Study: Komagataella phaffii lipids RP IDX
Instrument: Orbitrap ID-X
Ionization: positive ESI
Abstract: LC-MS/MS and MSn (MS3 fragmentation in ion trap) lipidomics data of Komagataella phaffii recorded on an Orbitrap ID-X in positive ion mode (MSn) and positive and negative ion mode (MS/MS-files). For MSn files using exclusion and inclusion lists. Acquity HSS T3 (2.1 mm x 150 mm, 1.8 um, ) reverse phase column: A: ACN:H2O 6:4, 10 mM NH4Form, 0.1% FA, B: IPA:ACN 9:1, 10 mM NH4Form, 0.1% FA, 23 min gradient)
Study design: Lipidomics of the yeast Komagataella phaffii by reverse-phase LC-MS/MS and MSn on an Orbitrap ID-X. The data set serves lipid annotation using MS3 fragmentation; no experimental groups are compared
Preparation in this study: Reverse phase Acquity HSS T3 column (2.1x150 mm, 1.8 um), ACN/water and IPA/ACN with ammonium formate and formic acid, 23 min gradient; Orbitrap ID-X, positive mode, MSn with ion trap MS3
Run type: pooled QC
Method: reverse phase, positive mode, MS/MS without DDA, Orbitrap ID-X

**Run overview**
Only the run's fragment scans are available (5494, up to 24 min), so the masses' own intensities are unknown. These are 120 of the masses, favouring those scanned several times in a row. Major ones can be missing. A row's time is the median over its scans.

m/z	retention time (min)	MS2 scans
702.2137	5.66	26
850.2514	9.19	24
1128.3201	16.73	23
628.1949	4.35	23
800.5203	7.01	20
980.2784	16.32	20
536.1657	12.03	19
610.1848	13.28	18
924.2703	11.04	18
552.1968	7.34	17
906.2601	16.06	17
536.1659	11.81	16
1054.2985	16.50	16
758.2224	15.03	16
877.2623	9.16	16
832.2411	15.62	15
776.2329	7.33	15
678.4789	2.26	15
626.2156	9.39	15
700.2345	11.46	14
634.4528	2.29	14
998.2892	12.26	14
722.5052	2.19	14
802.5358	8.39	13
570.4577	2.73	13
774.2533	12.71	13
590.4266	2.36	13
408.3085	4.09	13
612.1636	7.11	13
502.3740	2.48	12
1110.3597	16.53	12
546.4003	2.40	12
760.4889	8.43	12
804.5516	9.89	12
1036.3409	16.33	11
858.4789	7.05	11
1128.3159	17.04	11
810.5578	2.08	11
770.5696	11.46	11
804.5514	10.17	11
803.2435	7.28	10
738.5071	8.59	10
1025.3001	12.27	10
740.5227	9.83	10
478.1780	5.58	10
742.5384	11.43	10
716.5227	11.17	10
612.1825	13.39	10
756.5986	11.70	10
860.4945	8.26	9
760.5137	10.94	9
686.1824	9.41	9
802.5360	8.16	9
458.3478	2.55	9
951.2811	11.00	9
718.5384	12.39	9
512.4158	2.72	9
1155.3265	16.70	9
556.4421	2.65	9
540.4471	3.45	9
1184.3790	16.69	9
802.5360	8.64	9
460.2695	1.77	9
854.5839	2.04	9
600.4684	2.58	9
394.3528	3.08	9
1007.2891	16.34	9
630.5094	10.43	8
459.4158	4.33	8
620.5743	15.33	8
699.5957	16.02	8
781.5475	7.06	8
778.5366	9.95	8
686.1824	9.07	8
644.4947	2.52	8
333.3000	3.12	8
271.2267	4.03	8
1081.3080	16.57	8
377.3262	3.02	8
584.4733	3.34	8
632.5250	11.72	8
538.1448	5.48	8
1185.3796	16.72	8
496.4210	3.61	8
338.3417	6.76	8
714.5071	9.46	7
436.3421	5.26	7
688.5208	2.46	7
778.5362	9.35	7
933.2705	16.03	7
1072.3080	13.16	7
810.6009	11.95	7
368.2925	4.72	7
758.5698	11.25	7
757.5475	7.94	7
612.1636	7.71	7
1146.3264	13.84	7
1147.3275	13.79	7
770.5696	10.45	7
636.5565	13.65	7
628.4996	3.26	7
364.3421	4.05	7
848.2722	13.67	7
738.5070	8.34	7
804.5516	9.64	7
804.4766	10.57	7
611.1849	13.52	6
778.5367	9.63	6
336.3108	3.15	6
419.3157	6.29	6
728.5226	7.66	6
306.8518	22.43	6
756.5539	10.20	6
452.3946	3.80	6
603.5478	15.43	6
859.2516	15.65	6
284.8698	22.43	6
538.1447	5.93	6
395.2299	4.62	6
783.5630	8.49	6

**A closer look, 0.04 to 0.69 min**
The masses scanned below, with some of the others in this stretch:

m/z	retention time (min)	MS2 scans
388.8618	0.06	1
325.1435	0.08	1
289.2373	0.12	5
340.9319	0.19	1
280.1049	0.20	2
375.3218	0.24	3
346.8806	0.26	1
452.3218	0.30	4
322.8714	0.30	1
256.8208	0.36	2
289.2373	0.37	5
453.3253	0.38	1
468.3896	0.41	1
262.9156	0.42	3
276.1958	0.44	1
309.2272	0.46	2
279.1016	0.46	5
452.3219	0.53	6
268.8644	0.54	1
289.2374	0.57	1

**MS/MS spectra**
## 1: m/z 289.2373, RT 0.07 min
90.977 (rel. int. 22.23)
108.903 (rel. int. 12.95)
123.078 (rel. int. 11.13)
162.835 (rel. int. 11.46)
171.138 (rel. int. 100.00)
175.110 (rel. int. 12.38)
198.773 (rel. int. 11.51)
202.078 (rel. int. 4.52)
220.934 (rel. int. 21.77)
Likely formula C16H32O4 ([M+H]+, ion C16H33O4+). Some main peaks are unassigned, so the spectrum may be mixed.

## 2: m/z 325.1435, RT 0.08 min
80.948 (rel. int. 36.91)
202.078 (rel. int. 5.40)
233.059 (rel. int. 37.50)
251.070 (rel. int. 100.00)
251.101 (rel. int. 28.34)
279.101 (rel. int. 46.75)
Likely formula C20H20O4 ([M+H]+, ion C20H21O4+). (p = 0.94).
Candidates for C20H20O4 [M+H]+, with the chance of each: diethyl 2-benzhydrylidenepropanedioate, CCOC(=O)C(C(=O)OCC)=C(c1ccccc1)c1ccccc1: 0.07 | diethyl (E)-2,3-diphenylbut-2-enedioate, CCOC(=O)C(=C(C(=O)OCC)c1ccccc1)c1ccccc1: 0.04 | something else: 0.89

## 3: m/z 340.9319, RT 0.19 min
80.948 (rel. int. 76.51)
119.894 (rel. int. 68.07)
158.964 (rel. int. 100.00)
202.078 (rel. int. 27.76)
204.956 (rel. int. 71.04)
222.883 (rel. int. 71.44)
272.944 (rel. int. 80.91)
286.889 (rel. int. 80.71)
Likely inorganic or metal-containing ion. (p = 0.65)

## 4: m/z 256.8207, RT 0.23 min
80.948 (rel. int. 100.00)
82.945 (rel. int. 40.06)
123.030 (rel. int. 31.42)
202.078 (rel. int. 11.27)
Likely inorganic or metal-containing ion. (p = 0.65)

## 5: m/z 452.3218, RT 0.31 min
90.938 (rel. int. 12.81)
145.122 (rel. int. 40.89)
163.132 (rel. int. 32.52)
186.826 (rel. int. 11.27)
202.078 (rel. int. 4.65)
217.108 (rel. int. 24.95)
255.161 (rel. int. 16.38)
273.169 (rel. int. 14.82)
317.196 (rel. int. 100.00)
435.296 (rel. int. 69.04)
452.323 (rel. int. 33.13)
Tentative composition C22H46NO8+.

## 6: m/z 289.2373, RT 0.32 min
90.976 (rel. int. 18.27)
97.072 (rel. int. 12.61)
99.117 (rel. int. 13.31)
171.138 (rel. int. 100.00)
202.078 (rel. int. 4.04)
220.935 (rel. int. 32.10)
Likely formula C16H32O4 ([M+H]+, ion C16H33O4+). (p = 0.99). Likely class: Fatty Acyls.
Candidates for C16H32O4 [M+H]+, with the chance of each: 2-(2-butoxyethoxy)ethyl octanoate, CCCCCCCC(=O)OCCOCCOCCCC: 0.13 | 2-(2-butoxyethoxy)ethyl 2-ethylhexanoate, CCCCOCCOCCOC(=O)C(CC)CCCC: 0.13 | something else: 0.74

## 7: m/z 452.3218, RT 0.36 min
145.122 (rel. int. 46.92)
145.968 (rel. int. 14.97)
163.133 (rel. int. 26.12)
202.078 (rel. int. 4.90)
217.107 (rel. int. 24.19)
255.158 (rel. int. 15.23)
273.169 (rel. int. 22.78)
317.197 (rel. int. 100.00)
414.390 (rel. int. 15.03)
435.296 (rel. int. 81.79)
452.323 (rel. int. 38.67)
Tentative composition C22H46NO8+.

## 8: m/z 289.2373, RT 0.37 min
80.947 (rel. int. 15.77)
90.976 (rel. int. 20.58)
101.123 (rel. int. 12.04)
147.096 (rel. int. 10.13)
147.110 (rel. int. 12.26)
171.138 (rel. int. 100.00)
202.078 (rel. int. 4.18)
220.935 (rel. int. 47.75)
Likely formula C16H32O4 ([M+H]+, ion C16H33O4+). Some main peaks are unassigned, so the spectrum may be mixed.

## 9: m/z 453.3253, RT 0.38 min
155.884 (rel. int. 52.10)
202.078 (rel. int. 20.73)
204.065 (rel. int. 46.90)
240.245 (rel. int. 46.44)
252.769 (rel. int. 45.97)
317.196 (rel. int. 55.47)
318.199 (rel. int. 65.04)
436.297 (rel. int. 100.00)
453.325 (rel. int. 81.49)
Mass differences fit NH3 to 436.297. Tentative composition C22H46NO8+. What was isolated is the M+1 isotope of that ion.

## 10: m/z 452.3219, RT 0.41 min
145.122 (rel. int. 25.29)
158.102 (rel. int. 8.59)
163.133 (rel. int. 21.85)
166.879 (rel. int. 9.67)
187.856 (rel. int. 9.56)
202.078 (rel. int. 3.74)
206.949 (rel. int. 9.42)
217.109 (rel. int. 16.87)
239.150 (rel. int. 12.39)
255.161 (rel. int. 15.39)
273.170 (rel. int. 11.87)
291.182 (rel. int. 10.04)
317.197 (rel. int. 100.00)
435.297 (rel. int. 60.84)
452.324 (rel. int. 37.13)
Small ions: 163.133 C8H19O3+, 145.122 C8H17O2+. No formula scored well. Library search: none.

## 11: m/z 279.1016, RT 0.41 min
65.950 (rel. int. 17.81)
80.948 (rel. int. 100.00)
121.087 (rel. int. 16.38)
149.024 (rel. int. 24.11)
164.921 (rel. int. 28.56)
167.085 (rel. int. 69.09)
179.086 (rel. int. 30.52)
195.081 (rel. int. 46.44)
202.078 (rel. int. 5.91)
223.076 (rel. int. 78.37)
Tentative composition C18H15O3+. This spectrum alone may not be enough to confirm it. (p = 0.84).
Candidates for C18H14O3 [M+H]+, with the chance of each: 2-ethoxy-3-phenylnaphthalene-1,4-dione, CCOC1=C(c2ccccc2)C(=O)c2ccccc2C1=O: 0.23 | something else: 0.77

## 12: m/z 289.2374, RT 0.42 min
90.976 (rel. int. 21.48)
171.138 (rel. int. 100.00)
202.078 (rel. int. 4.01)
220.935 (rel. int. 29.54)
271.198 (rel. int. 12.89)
Likely formula C16H32O4 ([M+H]+, ion C16H33O4+). (p = 0.99).
Candidates for C16H32O4 [M+H]+, with the chance of each: 2-(2-butoxyethoxy)ethyl octanoate, CCCCCCCC(=O)OCCOCCOCCCC: 0.13 | 2-(2-butoxyethoxy)ethyl 2-ethylhexanoate, CCCCOCCOCCOC(=O)C(CC)CCCC: 0.13 | something else: 0.74

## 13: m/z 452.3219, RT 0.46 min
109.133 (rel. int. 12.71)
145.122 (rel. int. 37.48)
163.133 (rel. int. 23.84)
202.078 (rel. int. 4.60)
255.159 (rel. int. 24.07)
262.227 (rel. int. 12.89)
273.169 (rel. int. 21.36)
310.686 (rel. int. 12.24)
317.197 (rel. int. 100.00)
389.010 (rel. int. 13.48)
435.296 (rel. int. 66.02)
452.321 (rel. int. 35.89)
Mass differences fit NH3 to 435.296. Tentative composition C22H46NO8+. Some main peaks are unassigned, so the spectrum may be mixed.

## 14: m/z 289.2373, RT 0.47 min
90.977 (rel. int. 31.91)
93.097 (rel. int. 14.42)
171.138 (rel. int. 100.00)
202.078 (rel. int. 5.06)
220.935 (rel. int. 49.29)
Likely formula C16H32O4 ([M+H]+, ion C16H33O4+). (p = 0.99).
Candidates for C16H32O4 [M+H]+, with the chance of each: 2-(2-butoxyethoxy)ethyl octanoate, CCCCCCCC(=O)OCCOCCOCCCC: 0.13 | 2-(2-butoxyethoxy)ethyl 2-ethylhexanoate, CCCCOCCOCCOC(=O)C(CC)CCCC: 0.13 | something else: 0.74

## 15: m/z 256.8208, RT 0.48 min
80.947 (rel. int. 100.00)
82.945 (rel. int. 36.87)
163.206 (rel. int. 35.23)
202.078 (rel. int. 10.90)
Likely inorganic or metal-containing ion. (p = 0.65)

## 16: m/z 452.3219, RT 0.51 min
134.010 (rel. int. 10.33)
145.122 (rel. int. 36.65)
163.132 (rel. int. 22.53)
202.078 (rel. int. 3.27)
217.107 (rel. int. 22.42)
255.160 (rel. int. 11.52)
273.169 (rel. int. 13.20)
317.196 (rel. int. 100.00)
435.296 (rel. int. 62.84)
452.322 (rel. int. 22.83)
Tentative composition C22H46NO8+.

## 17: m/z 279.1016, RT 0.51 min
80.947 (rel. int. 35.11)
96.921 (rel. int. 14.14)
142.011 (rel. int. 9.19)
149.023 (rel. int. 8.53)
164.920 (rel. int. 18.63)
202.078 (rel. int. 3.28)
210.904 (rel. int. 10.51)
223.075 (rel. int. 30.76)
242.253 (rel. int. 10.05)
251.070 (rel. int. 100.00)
Mass differences fit C2H4 to 251.070. Tentative composition C18H15O3+. (p = 0.67)

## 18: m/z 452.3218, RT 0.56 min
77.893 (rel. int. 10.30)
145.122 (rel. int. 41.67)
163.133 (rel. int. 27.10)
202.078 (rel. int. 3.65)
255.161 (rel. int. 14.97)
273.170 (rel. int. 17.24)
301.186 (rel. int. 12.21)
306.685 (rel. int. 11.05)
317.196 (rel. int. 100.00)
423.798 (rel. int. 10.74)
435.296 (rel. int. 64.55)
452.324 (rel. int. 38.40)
Mass differences fit NH3 to 435.296. Tentative composition C22H46NO8+.

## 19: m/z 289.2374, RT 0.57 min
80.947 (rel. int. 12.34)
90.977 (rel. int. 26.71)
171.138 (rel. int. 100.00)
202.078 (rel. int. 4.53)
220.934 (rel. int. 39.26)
Likely formula C16H32O4 ([M+H]+, ion C16H33O4+). (p = 0.99). Likely class: Fatty Acyls.
Candidates for C16H32O4 [M+H]+, with the chance of each: 2-(2-butoxyethoxy)ethyl octanoate, CCCCCCCC(=O)OCCOCCOCCCC: 0.13 | 2-(2-butoxyethoxy)ethyl 2-ethylhexanoate, CCCCOCCOCCOC(=O)C(CC)CCCC: 0.13 | something else: 0.74

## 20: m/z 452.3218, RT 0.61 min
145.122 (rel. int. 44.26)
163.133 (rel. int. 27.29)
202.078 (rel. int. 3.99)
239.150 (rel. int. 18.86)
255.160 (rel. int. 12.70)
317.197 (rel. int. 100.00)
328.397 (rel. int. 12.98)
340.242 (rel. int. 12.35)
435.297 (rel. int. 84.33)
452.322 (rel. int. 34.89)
Tentative composition C22H46NO8+.

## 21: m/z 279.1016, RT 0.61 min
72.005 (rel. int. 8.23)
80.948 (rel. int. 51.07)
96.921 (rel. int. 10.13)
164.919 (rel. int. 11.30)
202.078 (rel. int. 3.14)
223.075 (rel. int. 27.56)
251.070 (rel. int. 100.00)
Mass differences fit C2H4 to 251.070. Tentative composition C18H15O3+. (p = 0.67)

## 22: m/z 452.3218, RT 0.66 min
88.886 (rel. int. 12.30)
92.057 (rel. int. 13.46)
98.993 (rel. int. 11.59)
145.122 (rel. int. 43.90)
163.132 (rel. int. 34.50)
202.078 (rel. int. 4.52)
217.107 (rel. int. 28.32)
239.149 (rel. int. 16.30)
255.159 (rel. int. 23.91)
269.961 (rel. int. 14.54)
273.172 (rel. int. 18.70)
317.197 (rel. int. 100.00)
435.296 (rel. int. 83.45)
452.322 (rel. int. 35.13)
Tentative composition C22H46NO8+.

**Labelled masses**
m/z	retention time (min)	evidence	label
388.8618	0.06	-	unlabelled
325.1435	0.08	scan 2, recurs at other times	probably C20H20O4 [M+H]+ (perhaps background, or a peak's tail)
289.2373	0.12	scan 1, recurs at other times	probably C16H32O4 [M+H]+ (the spectrum may be mixed) (perhaps background, or a peak's tail)
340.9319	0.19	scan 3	probably an inorganic or metal-containing ion
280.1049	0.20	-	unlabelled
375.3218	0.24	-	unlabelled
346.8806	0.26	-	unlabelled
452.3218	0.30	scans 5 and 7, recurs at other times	tentatively C22H46NO8+ (perhaps background, or a peak's tail)
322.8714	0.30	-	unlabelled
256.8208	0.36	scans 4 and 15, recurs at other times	probably an inorganic or metal-containing ion (perhaps background, or a peak's tail)
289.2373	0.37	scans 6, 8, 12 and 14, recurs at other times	probably C16H32O4 [M+H]+ (perhaps background, or a peak's tail)
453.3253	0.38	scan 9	perhaps an isotope peak of C22H46NO8+
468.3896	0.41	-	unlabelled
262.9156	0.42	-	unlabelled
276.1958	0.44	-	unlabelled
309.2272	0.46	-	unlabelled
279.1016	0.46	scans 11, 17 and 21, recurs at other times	tentatively C18H15O3+ (perhaps background, or a peak's tail)
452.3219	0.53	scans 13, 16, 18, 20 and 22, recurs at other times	tentatively C22H46NO8+ (the spectrum may be mixed) (perhaps background, or a peak's tail)
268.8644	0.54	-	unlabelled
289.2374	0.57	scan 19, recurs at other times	probably C16H32O4 [M+H]+ (perhaps background, or a peak's tail)